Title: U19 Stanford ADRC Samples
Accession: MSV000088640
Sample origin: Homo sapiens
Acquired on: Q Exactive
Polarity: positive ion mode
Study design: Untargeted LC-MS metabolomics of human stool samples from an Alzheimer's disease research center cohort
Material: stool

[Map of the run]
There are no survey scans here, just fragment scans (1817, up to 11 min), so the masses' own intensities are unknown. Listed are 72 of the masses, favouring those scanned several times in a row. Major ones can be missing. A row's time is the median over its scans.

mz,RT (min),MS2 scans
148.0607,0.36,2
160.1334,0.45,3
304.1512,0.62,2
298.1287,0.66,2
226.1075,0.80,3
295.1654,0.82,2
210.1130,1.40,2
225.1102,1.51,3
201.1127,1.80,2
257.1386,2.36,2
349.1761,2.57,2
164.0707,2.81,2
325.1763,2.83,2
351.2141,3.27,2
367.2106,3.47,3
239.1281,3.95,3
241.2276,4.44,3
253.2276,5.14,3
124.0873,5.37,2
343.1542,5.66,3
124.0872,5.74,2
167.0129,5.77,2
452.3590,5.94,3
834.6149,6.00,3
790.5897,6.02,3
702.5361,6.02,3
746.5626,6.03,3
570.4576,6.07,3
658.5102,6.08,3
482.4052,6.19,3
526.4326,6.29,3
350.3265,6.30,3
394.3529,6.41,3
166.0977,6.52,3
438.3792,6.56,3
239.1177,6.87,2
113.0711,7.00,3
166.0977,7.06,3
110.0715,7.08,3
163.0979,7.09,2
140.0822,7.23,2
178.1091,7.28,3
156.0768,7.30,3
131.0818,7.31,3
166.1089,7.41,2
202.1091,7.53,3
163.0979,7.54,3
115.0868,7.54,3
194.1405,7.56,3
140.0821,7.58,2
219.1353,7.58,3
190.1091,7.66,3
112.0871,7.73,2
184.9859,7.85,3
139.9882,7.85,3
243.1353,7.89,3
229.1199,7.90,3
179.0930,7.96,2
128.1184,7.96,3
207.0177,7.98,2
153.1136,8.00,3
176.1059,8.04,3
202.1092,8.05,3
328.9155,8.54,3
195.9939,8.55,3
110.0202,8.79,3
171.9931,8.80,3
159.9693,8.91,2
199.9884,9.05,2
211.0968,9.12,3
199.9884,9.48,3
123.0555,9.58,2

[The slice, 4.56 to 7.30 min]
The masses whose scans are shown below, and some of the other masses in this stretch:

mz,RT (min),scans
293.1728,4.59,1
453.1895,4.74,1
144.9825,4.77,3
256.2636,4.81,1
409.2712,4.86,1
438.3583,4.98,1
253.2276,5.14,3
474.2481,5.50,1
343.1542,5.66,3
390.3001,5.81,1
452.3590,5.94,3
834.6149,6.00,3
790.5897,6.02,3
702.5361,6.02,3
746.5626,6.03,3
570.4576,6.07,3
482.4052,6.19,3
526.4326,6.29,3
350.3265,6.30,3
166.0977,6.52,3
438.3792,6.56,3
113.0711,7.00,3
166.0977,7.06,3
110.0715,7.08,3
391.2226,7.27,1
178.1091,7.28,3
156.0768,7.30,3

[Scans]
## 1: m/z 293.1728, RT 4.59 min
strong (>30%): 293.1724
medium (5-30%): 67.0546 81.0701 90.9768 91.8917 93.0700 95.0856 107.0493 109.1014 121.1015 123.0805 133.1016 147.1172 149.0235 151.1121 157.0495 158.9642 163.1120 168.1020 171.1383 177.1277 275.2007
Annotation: Likely formula C15H26O4 ([M+Na]+, ion C15H26NaO4+). This scan alone may not settle the call. Confidence 0.87.
Assigned peaks:
- 293.1724 = precursor
- 177.1277 = C12H17O+
- 171.1383 = C10H19O2+
- 163.1120 = C11H15O+
- 157.0495 = C7H9O4+
- 151.1121 = C10H15O+
- 147.1172 = C11H15+
- 133.1016 = C10H13+
- 123.0805 = C8H11O+
- 121.1015 = C9H13+
- 109.1014 = C8H13+
- 107.0493 = C7H7O+
- 95.0856 = C7H11+
- 93.0700 = C7H9+
- 81.0701 = C6H9+
- 67.0546 = C5H7+

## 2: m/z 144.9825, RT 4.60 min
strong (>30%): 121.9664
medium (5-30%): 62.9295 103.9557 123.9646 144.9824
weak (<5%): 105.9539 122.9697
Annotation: Reads as inorganic or metal-containing ion. Confidence 0.80.

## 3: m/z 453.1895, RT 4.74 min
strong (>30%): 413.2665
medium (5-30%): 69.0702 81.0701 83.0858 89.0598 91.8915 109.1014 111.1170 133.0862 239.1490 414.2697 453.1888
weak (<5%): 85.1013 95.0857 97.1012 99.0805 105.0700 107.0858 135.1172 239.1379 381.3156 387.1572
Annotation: Small ions: 133.0862 C6H13O3+, 111.1170 C8H15+, 109.1014 C8H13+, 89.0598 C4H9O2+, 83.0858 C6H11+, 81.0701 C6H9+, 69.0702 C5H9+. Often a marker: 133.0862 (polyethylene glycol unit), 89.0598 (polyethylene glycol unit); isomers are possible.

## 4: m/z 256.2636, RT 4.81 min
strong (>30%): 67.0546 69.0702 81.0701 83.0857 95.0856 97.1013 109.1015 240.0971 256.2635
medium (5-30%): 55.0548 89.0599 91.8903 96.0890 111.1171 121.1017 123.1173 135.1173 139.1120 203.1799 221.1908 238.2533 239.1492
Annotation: Likely formula C16H33NO ([M+H]+, ion C16H34NO+). Confidence 0.73.
Assigned peaks:
- 256.2635 = precursor
- 238.2533 = C16H32N+ (H2O lost)
- 139.1120 = C9H15O+
- 135.1173 = C10H15+
- 123.1173 = C9H15+
- 121.1017 = C9H13+
- 111.1171 = C8H15+
- 109.1015 = C8H13+
- 97.1013 = C7H13+
- 95.0856 = C7H11+
- 83.0857 = C6H11+
- 81.0701 = C6H9+
- 69.0702 = C5H9+
- 67.0546 = C5H7+
- 55.0548 = C4H7+

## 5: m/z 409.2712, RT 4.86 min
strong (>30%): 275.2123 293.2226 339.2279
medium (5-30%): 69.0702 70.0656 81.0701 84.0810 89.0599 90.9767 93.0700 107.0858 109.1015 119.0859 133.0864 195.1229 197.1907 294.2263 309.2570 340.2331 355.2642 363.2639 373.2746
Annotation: Small ions: 133.0864 C6H13O3+, 119.0859 C9H11+, 109.1015 C8H13+, 107.0858 C8H11+, 93.0700 C7H9+, 89.0599 C4H9O2+, 84.0810 C5H10N+, 81.0701 C6H9+, 70.0656 C4H8N+, 69.0702 C5H9+. Often a marker: 89.0599 (polyethylene glycol unit), 84.0810 (lysine or pipecolate immonium); isomers are possible. Formula candidates: C22H37N2O5+ 0.31.

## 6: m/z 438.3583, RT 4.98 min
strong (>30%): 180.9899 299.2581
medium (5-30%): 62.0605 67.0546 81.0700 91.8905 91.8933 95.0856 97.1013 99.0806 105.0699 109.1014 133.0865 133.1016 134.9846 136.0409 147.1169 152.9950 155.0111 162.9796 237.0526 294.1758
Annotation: Tentative composition C26H48NO4+. Confidence 0.50.
Assigned peaks:
- 299.2581 = C18H35O3+
- 147.1169 = C11H15+
- 133.1016 = C10H13+
- 109.1014 = C8H13+
- 105.0699 = C8H9+
- 99.0806 = C6H11O+
- 97.1013 = C7H13+
- 95.0856 = C7H11+
- 81.0700 = C6H9+
- 67.0546 = C5H7+

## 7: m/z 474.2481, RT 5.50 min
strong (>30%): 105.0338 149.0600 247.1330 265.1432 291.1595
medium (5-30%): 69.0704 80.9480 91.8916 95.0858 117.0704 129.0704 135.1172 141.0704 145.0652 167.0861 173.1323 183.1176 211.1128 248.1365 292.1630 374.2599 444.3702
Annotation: Likely formula C26H32O7 ([M+NH4]+, ion C26H36NO7+). Confidence 0.90.
Assigned peaks:
- 291.1595 = C17H23O4+
- 265.1432 = C15H21O4+
- 247.1330 = C15H19O3+
- 211.1128 = C15H15O+
- 183.1176 = C14H15+
- 173.1323 = C13H17+
- 167.0861 = C13H11+
- 149.0600 = C9H9O2+
- 145.0652 = C10H9O+
- 141.0704 = C11H9+
- 135.1172 = C10H15+
- 129.0704 = C10H9+
- 117.0704 = C9H9+
- 105.0338 = C7H5O+
- 95.0858 = C7H11+
- 69.0704 = C5H9+

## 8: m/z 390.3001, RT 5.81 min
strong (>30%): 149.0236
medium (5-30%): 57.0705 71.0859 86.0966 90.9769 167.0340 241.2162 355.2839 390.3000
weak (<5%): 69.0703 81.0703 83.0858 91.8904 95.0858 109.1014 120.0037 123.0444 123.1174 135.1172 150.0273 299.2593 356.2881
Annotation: Formula candidates: C24H40NO3+ 0.50. The first would be C24H39NO3 as [M+H]+. Assuming C24H40NO3+: assigned product ions: 241.2162 C15H29O2+, 149.0236 C8H5O3+, 86.0966 C5H12N+, 81.0703 C6H9+, 71.0859 C5H11+, 57.0705 C4H9+.

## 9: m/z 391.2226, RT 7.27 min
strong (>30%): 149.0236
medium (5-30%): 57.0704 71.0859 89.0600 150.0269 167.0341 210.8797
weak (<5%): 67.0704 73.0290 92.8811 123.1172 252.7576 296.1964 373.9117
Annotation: Small ions: 89.0600 C4H9O2+, 71.0859 C5H11+, 57.0704 C4H9+. Formula candidates: C21H31N2O5+ 0.46.

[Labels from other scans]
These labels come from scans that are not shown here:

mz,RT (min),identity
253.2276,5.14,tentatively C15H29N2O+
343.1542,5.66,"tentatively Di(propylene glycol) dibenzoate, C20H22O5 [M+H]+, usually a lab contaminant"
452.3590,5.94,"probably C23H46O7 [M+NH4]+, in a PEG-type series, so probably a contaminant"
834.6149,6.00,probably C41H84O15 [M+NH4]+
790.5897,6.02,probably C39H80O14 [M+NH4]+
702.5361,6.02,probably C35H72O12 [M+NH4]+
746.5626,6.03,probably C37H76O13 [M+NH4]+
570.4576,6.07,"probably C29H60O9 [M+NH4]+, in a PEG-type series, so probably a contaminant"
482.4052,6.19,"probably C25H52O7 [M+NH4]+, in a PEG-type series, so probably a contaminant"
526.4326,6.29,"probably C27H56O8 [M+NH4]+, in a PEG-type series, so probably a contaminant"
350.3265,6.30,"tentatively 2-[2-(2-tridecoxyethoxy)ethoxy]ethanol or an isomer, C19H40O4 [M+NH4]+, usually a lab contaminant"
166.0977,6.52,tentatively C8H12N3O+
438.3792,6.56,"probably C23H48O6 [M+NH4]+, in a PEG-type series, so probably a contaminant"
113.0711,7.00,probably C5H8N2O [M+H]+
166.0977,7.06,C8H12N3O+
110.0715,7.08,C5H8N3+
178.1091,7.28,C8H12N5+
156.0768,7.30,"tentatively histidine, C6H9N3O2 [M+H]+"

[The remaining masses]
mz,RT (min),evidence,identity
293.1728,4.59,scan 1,probably C15H26O4 [M+Na]+
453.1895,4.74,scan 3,unlabelled
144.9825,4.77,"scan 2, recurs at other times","probably an inorganic or metal-containing ion (perhaps background, or a peak's tail)"
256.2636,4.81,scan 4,probably C16H33NO [M+H]+
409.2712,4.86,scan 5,unlabelled
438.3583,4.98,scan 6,tentatively C26H48NO4+
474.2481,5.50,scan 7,probably C26H32O7 [M+NH4]+
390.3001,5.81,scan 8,unlabelled
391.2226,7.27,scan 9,unlabelled